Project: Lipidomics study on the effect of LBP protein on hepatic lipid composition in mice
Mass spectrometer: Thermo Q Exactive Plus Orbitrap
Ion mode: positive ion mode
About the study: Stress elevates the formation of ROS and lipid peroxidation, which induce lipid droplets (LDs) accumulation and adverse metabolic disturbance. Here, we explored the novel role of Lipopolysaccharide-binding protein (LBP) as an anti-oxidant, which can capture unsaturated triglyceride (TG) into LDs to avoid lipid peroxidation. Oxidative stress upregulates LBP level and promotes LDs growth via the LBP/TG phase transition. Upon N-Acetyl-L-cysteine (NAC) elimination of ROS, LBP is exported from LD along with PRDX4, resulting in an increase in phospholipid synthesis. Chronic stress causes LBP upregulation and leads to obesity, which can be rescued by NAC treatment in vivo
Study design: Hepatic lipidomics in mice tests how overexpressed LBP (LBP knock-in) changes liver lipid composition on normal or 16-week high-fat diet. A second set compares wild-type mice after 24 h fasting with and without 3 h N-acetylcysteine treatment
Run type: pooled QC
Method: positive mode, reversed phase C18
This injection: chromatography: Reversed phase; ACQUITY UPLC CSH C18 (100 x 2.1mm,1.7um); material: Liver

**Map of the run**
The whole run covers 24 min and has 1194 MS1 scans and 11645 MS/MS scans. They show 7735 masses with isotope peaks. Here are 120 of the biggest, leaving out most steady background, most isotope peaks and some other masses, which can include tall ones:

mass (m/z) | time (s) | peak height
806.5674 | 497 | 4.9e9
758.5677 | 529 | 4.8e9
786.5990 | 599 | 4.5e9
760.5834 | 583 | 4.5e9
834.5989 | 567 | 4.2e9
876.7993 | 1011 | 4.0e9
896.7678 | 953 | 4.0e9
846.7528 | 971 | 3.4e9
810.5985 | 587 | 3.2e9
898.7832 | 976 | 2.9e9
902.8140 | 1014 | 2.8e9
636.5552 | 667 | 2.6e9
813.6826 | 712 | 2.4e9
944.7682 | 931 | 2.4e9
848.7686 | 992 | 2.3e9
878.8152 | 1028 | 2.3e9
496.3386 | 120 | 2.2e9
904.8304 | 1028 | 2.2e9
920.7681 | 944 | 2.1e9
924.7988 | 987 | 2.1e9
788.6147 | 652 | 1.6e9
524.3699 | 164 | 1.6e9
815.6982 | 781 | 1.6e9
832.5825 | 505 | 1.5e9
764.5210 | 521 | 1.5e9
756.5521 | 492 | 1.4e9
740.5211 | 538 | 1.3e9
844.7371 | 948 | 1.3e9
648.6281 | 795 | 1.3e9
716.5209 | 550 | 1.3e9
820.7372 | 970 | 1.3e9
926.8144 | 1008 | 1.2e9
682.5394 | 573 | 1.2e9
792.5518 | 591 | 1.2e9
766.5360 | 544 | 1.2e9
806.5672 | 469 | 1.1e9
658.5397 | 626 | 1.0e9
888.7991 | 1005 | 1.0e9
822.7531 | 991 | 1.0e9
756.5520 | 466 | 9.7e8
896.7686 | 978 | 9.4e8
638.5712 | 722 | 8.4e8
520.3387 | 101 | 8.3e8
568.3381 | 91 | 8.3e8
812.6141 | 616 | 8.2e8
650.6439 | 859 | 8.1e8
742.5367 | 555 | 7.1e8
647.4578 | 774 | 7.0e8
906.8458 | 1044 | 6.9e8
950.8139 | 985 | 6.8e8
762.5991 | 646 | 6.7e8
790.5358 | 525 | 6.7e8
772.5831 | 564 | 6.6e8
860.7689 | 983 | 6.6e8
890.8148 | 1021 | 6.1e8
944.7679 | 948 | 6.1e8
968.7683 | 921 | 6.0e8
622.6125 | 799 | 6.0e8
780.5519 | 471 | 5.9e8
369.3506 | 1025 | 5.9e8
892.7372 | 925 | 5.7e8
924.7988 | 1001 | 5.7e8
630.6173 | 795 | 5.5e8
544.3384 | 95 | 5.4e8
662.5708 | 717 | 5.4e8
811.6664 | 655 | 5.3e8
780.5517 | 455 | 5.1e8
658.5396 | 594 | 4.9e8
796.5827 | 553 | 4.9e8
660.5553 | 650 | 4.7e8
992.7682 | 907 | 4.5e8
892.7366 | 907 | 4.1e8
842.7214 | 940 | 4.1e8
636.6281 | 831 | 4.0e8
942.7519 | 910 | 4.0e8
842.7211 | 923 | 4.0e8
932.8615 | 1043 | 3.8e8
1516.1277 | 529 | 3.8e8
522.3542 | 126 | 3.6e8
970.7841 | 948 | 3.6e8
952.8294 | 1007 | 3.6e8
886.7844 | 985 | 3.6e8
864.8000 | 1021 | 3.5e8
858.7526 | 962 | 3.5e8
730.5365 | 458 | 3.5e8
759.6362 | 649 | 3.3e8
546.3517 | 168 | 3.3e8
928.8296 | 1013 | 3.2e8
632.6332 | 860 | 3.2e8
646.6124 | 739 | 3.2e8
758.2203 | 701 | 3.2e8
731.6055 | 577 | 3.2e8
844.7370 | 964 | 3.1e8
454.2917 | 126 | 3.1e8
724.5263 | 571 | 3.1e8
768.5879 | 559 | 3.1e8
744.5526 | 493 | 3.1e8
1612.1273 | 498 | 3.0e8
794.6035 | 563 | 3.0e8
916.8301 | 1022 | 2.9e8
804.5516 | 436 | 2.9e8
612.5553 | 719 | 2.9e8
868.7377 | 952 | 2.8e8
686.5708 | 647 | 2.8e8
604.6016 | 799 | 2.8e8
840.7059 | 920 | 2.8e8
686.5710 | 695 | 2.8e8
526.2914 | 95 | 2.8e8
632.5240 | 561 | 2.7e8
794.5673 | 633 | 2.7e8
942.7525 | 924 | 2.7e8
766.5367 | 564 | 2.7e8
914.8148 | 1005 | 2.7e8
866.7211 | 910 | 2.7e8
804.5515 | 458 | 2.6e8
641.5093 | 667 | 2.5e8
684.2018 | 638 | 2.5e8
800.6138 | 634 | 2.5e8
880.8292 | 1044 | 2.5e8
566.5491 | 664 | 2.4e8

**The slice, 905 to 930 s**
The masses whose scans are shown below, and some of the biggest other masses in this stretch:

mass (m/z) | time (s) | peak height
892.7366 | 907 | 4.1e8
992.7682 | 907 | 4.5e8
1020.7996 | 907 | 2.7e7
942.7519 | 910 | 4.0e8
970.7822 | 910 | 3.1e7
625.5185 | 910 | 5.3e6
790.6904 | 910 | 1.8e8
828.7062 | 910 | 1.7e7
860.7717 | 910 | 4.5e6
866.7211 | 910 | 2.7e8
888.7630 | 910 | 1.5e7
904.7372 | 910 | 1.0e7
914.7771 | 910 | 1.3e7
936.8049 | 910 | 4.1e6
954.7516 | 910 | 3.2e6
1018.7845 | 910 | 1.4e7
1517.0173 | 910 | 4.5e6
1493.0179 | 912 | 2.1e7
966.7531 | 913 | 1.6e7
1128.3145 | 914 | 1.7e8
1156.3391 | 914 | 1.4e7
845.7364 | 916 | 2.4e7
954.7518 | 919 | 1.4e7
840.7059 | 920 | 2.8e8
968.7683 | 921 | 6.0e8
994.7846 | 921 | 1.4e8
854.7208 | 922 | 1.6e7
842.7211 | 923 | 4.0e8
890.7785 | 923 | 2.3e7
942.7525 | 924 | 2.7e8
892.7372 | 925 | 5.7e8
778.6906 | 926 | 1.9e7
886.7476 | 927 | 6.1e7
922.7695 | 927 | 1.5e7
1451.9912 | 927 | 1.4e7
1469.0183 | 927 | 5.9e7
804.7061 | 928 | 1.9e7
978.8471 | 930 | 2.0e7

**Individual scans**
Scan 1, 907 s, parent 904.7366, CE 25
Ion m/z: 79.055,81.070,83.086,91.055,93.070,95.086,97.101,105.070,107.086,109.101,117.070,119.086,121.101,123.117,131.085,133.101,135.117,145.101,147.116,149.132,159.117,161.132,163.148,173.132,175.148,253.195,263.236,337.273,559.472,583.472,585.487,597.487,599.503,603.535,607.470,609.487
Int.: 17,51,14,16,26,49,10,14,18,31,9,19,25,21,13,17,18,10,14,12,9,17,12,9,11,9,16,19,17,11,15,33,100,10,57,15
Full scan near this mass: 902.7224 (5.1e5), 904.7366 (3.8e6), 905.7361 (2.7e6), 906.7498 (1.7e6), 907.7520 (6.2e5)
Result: [M+NH4]+ of TG 55:9, C58H94O6 (rule-based lipid annotation). Sum composition; the individual chains are not resolved.
Peak assignments: 79.055 C6H7+ | 81.070 C6H9+ | 83.086 C6H11+ | 91.055 C7H7+ | 93.070 C7H9+ | 95.086 C7H11+ | 97.101 C7H13+ | 105.070 C8H9+ | 107.086 C8H11+ | 109.101 C8H13+ | 117.070 C9H9+ | 119.086 C9H11+ | 121.101 C9H13+ | 123.117 C9H15+ | 131.085 C10H11+ | 133.101 C10H13+ | 135.117 C10H15+ | 145.101 C11H13+ | 147.116 C11H15+ | 149.132 C11H17+ | 159.117 C12H15+ | 161.132 C12H17+ | 163.148 C12H19+ | 173.132 C13H17+ | 175.148 C13H19+ | 253.195 C19H25+ | 263.236 C18H31O+ | 337.273 C21H37O3+ | 559.472 C36H63O4+ | 583.472 C38H63O4+ | 585.487 C38H65O4+ | 597.487 C39H65O4+ | 599.503 C39H67O4+ | 603.535 C39H71O4+ | 609.487 C40H65O4+

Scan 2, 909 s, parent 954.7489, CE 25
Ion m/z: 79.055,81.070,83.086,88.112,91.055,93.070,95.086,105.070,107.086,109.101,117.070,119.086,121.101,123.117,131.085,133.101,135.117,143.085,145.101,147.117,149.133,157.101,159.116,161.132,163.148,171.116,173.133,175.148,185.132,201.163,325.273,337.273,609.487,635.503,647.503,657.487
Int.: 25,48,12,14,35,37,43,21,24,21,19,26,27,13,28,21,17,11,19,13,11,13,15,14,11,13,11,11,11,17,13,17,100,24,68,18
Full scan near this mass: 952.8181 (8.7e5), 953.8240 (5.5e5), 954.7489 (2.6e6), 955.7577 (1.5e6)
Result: Composition C62H100NO6+; not identified further. (p = 0.92).
Peak assignments: 79.055 C6H7+ | 81.070 C6H9+ | 83.086 C6H11+ | 91.055 C7H7+ | 93.070 C7H9+ | 95.086 C7H11+ | 105.070 C8H9+ | 107.086 C8H11+ | 109.101 C8H13+ | 117.070 C9H9+ | 119.086 C9H11+ | 121.101 C9H13+ | 123.117 C9H15+ | 131.085 C10H11+ | 133.101 C10H13+ | 135.117 C10H15+ | 143.085 C11H11+ | 145.101 C11H13+ | 147.117 C11H15+ | 149.133 C11H17+ | 157.101 C12H13+ | 159.116 C12H15+ | 161.132 C12H17+ | 163.148 C12H19+ | 171.116 C13H15+ | 173.133 C13H17+ | 175.148 C13H19+ | 185.132 C14H17+ | 201.163 C15H21+ | 325.273 C20H37O3+ | 337.273 C21H37O3+ | 609.487 C40H65O4+ | 635.503 C42H67O4+ | 647.503 C43H67O4+ | 657.487 C44H65O4+

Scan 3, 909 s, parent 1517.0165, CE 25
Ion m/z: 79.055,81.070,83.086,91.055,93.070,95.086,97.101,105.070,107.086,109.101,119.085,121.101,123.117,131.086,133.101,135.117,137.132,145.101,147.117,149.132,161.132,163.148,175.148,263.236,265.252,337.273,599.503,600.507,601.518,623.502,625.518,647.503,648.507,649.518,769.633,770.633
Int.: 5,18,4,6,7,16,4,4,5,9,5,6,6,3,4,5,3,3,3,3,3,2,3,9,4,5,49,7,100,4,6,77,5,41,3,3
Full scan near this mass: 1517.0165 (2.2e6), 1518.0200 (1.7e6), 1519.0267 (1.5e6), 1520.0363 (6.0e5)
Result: Best ion formula, uncertain: C85H148NO17P2+. Some main peaks are unassigned, so the spectrum may be mixed.

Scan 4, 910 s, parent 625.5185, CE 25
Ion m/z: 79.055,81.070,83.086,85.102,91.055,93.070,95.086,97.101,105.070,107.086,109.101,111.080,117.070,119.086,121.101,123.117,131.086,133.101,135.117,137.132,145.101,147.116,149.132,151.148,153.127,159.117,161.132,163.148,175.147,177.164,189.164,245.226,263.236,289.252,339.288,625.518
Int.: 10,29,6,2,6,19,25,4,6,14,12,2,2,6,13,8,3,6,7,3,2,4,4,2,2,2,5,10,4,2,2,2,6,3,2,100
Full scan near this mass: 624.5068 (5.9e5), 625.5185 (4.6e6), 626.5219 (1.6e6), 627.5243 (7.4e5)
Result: Composition C41H69O4+; not identified further. (p = 0.94).
Peak assignments: 79.055 C6H7+ | 81.070 C6H9+ | 83.086 C6H11+ | 85.102 C6H13+ | 91.055 C7H7+ | 93.070 C7H9+ | 95.086 C7H11+ | 97.101 C7H13+ | 105.070 C8H9+ | 107.086 C8H11+ | 109.101 C8H13+ | 111.080 C7H11O+ | 117.070 C9H9+ | 119.086 C9H11+ | 121.101 C9H13+ | 123.117 C9H15+ | 131.086 C10H11+ | 133.101 C10H13+ | 135.117 C10H15+ | 137.132 C10H17+ | 145.101 C11H13+ | 147.116 C11H15+ | 149.132 C11H17+ | 151.148 C11H19+ | 153.127 C10H17O+ | 159.117 C12H15+ | 161.132 C12H17+ | 163.148 C12H19+ | 177.164 C13H21+ | 189.164 C14H21+ | 245.226 C18H29+ | 289.252 C20H33O+ | 625.518 C41H69O4+ precursor

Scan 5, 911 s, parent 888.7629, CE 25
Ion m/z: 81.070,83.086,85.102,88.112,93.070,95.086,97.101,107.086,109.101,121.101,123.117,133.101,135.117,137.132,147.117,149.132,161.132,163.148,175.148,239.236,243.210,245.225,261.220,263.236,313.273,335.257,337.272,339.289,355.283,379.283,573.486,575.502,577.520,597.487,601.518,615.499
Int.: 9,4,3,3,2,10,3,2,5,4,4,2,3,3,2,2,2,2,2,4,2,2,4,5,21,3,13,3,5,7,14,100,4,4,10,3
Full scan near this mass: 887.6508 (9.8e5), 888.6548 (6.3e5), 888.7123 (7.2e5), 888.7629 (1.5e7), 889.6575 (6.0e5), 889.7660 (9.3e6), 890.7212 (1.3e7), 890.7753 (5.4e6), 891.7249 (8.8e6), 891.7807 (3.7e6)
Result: C55H102NO7+; most likely C55H98O7 as [M+NH4]+. No structure assigned. (p = 0.93). Class: Glycerolipids.
Peak assignments: 81.070 C6H9+ | 95.086 C7H11+ | 109.101 C8H13+ | 123.117 C9H15+ | 239.236 C16H31O+ | 573.486 C37H65O4+ | 575.502 C37H67O4+ | 601.518 C39H69O4+

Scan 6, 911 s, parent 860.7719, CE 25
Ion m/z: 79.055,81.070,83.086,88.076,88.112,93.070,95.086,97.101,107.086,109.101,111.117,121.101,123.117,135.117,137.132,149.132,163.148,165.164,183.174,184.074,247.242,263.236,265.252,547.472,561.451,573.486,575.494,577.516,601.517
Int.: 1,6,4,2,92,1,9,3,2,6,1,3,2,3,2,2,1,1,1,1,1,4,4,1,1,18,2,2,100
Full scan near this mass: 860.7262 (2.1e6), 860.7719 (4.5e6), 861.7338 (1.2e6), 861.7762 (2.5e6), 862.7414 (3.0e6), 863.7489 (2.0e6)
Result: Best ion formula, uncertain: C54H102NO6+. This scan alone may not settle the call. (p = 0.87).
Peak assignments: 81.070 C6H9+ | 95.086 C7H11+ | 109.101 C8H13+ | 601.517 C39H69O4+

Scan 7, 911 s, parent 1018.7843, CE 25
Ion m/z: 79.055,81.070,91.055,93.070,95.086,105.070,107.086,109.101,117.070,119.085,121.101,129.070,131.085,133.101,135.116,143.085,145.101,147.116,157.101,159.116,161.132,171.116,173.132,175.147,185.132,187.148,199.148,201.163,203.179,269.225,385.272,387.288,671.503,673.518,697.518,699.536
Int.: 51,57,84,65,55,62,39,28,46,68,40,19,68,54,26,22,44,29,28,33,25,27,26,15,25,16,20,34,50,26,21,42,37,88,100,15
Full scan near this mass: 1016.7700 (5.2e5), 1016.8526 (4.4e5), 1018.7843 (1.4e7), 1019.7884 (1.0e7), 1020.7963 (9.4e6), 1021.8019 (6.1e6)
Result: Composition C67H104NO6+; not identified further. (p = 0.98).
Peak assignments: 79.055 C6H7+ | 81.070 C6H9+ | 91.055 C7H7+ | 93.070 C7H9+ | 95.086 C7H11+ | 105.070 C8H9+ | 107.086 C8H11+ | 109.101 C8H13+ | 117.070 C9H9+ | 119.085 C9H11+ | 121.101 C9H13+ | 129.070 C10H9+ | 131.085 C10H11+ | 133.101 C10H13+ | 135.116 C10H15+ | 143.085 C11H11+ | 145.101 C11H13+ | 147.116 C11H15+ | 157.101 C12H13+ | 159.116 C12H15+ | 161.132 C12H17+ | 171.116 C13H15+ | 173.132 C13H17+ | 175.147 C13H19+ | 185.132 C14H17+ | 187.148 C14H19+ | 199.148 C15H19+ | 201.163 C15H21+ | 203.179 C15H23+ | 671.503 C45H67O4+ | 673.518 C45H69O4+ | 697.518 C47H69O4+ | 699.536 C47H71O4+

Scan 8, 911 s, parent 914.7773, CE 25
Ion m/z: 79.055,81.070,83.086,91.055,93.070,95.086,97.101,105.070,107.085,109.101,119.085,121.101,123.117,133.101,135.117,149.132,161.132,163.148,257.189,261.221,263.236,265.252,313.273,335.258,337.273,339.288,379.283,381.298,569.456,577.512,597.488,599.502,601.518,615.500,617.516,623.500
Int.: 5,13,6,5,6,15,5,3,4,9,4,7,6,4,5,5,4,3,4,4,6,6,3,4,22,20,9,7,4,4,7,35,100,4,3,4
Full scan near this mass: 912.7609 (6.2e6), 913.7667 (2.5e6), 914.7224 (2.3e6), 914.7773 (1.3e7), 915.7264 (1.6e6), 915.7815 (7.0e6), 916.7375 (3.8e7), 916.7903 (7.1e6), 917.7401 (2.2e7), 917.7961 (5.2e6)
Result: C57H104NO7+; most likely C57H100O7 as [M+NH4]+. No structure assigned. (p = 0.93). Class: Glycerolipids.
Peak assignments: 79.055 C6H7+ | 81.070 C6H9+ | 83.086 C6H11+ | 91.055 C7H7+ | 93.070 C7H9+ | 95.086 C7H11+ | 97.101 C7H13+ | 109.101 C8H13+ | 121.101 C9H13+ | 123.117 C9H15+ | 133.101 C10H13+ | 135.117 C10H15+ | 149.132 C11H17+ | 261.221 C18H29O+ | 263.236 C18H31O+ | 265.252 C18H33O+ | 379.283 C23H39O4+ | 597.488 C39H65O4+ | 599.502 C39H67O4+ | 601.518 C39H69O4+ | 615.500 C39H67O5+

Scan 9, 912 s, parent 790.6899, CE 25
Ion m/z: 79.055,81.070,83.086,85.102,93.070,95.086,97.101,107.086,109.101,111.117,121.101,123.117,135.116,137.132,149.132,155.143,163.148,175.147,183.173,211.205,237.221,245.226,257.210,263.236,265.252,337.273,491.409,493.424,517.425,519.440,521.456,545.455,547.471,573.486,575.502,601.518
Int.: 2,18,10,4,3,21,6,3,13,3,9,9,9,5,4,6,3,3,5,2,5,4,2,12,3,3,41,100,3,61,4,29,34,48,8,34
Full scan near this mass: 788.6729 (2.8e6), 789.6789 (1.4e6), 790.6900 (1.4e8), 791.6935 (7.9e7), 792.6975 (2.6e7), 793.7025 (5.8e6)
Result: Lipid: TG 46:3 (C49H88O6, [M+NH4]+).
Peak assignments: 81.070 C6H9+ | 83.086 C6H11+ | 95.086 C7H11+ | 97.101 C7H13+ | 109.101 C8H13+ | 121.101 C9H13+ | 123.117 C9H15+ | 135.116 C10H15+ | 137.132 C10H17+ | 155.143 C10H19O+ | 237.221 C16H29O+ | 263.236 C18H31O+ | 491.409 C31H55O4+ | 493.424 C31H57O4+ | 519.440 C33H59O4+ | 521.456 C33H61O4+ | 545.455 C35H61O4+ | 573.486 C37H65O4+ | 575.502 C37H67O4+ | 601.518 C39H69O4+

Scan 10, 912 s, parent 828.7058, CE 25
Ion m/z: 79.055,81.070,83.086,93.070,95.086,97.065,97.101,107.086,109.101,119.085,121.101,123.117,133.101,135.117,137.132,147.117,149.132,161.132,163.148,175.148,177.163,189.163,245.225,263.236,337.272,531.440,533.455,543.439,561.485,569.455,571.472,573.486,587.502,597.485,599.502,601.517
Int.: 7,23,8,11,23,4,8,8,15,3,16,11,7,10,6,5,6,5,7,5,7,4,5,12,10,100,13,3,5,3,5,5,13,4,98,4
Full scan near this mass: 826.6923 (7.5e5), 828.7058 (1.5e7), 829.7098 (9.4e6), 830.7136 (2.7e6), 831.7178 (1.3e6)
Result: Lipid: TG 49:5 (C52H90O6, [M+NH4]+).
Peak assignments: 79.055 C6H7+ | 81.070 C6H9+ | 83.086 C6H11+ | 93.070 C7H9+ | 95.086 C7H11+ | 97.101 C7H13+ | 107.086 C8H11+ | 109.101 C8H13+ | 121.101 C9H13+ | 123.117 C9H15+ | 133.101 C10H13+ | 135.117 C10H15+ | 137.132 C10H17+ | 147.117 C11H15+ | 149.132 C11H17+ | 161.132 C12H17+ | 163.148 C12H19+ | 175.148 C13H19+ | 263.236 C18H31O+ | 531.440 C34H59O4+ | 533.455 C34H61O4+ | 571.472 C37H63O4+ | 573.486 C37H65O4+ | 587.502 C38H67O4+ | 599.502 C39H67O4+

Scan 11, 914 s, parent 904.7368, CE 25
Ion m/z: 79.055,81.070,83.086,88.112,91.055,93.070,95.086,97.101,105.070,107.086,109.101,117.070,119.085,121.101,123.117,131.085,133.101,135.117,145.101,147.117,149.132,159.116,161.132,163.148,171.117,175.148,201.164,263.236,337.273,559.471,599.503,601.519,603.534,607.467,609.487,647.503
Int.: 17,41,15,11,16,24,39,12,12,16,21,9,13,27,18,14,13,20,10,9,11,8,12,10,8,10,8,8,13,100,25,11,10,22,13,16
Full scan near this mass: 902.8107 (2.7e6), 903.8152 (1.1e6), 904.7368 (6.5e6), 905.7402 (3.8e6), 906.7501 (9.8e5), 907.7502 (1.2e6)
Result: Composition C58H98NO6+; not identified further. (p = 0.98). Class: Glycerolipids.
Peak assignments: 79.055 C6H7+ | 81.070 C6H9+ | 83.086 C6H11+ | 91.055 C7H7+ | 93.070 C7H9+ | 95.086 C7H11+ | 97.101 C7H13+ | 105.070 C8H9+ | 107.086 C8H11+ | 109.101 C8H13+ | 117.070 C9H9+ | 119.085 C9H11+ | 121.101 C9H13+ | 123.117 C9H15+ | 131.085 C10H11+ | 133.101 C10H13+ | 135.117 C10H15+ | 145.101 C11H13+ | 147.117 C11H15+ | 149.132 C11H17+ | 159.116 C12H15+ | 161.132 C12H17+ | 163.148 C12H19+ | 171.117 C13H15+ | 175.148 C13H19+ | 201.164 C15H21+ | 263.236 C18H31O+ | 337.273 C21H37O3+ | 559.471 C36H63O4+ | 599.503 C39H67O4+ | 601.519 C39H69O4+ | 603.534 C39H71O4+ | 609.487 C40H65O4+ | 647.503 C43H67O4+

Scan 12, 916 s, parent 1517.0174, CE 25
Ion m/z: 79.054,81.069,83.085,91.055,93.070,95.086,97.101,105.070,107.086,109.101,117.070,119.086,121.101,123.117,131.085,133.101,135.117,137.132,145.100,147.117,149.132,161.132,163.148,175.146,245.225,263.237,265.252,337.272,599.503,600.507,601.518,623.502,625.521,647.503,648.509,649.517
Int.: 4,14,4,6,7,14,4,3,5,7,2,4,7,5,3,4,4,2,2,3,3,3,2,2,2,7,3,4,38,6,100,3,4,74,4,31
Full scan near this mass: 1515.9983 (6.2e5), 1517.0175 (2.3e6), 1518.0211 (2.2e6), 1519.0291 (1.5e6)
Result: Best ion formula, uncertain: C85H148NO17P2+. Some main peaks are unassigned, so the spectrum may be mixed.

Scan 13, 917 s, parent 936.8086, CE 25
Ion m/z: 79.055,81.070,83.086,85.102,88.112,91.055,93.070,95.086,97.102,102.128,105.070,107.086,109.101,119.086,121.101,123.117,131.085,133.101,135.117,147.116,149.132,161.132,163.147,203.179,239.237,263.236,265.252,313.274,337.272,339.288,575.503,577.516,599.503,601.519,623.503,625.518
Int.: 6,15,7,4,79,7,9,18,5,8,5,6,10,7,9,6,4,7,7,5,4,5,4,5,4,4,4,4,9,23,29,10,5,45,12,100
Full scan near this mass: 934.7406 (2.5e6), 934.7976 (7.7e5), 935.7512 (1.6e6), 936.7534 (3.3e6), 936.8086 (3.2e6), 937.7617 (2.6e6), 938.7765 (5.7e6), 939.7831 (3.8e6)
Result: Best ion formula, uncertain: C57H108NO8+. The selected precursor is its M+2 isotope peak. (p = 0.70) The spectrum may be mixed.

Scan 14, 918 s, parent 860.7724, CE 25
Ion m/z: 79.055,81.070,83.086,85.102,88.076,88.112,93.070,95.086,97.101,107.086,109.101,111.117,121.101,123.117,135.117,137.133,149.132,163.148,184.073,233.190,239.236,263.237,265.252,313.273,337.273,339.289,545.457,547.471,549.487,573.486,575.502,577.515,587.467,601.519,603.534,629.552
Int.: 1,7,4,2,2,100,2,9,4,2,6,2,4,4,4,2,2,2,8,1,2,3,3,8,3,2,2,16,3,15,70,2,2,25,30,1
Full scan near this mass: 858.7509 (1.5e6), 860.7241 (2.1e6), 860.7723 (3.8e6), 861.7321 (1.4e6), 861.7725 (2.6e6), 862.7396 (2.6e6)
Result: Best ion formula, uncertain: C54H102NO6+. This scan alone may not settle the call. (p = 0.89).
Peak assignments: 81.070 C6H9+ | 83.086 C6H11+ | 95.086 C7H11+ | 97.101 C7H13+ | 109.101 C8H13+ | 121.101 C9H13+ | 123.117 C9H15+ | 313.273 C19H37O3+ | 547.471 C35H63O4+ | 573.486 C37H65O4+ | 575.502 C37H67O4+ | 601.519 C39H69O4+ | 603.534 C39H71O4+

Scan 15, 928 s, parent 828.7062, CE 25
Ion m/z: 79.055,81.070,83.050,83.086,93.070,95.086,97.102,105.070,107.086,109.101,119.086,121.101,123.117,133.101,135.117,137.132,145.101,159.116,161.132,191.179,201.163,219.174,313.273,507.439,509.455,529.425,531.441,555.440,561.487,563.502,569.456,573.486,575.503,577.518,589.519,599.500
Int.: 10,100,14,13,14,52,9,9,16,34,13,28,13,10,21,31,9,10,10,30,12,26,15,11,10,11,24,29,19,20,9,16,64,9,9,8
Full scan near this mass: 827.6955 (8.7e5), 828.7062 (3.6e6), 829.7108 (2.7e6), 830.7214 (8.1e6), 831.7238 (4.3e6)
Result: Lipid: TG 49:5 (C52H90O6, [M+NH4]+).
Peak assignments: 79.055 C6H7+ | 81.070 C6H9+ | 83.050 C5H7O+ | 83.086 C6H11+ | 93.070 C7H9+ | 95.086 C7H11+ | 97.102 C7H13+ | 105.070 C8H9+ | 107.086 C8H11+ | 109.101 C8H13+ | 119.086 C9H11+ | 121.101 C9H13+ | 123.117 C9H15+ | 133.101 C10H13+ | 135.117 C10H15+ | 137.132 C10H17+ | 145.101 C11H13+ | 159.116 C12H15+ | 161.132 C12H17+ | 191.179 C14H23+ | 201.163 C15H21+ | 219.174 C15H23O+ | 313.273 C19H37O3+ | 507.439 C32H59O4+ | 509.455 C32H61O4+ | 529.425 C34H57O4+ | 531.441 C34H59O4+ | 555.440 C36H59O4+ | 561.487 C36H65O4+ | 563.502 C36H67O4+ | 569.456 C37H61O4+ | 575.503 C37H67O4+ | 577.518 C37H69O4+ | 589.519 C38H69O4+

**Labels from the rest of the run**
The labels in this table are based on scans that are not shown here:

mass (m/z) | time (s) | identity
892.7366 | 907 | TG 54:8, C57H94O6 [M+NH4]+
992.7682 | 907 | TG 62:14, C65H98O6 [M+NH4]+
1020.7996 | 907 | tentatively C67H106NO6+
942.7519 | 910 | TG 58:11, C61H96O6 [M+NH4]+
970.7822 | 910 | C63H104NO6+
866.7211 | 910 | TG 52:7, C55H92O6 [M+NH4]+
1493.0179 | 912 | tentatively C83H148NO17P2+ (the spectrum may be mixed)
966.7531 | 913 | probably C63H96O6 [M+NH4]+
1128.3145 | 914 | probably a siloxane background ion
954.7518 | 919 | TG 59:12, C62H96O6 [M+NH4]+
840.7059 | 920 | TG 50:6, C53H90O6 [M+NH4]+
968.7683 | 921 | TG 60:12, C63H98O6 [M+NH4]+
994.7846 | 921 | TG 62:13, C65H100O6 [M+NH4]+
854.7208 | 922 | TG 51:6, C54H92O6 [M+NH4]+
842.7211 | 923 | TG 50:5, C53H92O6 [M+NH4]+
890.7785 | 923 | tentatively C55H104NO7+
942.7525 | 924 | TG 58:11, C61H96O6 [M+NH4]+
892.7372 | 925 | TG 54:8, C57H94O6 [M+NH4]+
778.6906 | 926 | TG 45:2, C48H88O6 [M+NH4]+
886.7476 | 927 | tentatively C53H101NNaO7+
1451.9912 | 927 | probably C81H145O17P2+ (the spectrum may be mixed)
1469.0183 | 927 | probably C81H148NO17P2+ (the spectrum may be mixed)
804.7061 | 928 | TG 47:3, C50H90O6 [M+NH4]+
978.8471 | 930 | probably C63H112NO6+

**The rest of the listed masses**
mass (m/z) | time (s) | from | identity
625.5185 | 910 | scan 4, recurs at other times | C41H69O4+ (perhaps background, or a peak's tail)
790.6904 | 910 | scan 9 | TG 46:3, C49H88O6 [M+NH4]+
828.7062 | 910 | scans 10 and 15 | TG 49:5, C52H90O6 [M+NH4]+
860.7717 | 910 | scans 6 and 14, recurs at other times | tentatively C54H102NO6+ (perhaps background, or a peak's tail)
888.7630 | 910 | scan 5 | probably C55H98O7 [M+NH4]+
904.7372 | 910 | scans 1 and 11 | TG 55:9, C58H94O6 [M+NH4]+
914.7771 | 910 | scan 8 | probably C57H100O7 [M+NH4]+
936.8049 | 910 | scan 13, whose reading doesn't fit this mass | not assigned
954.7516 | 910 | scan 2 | C62H100NO6+
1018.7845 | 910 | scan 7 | C67H104NO6+
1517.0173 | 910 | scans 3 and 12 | tentatively C85H148NO17P2+ (the spectrum may be mixed)
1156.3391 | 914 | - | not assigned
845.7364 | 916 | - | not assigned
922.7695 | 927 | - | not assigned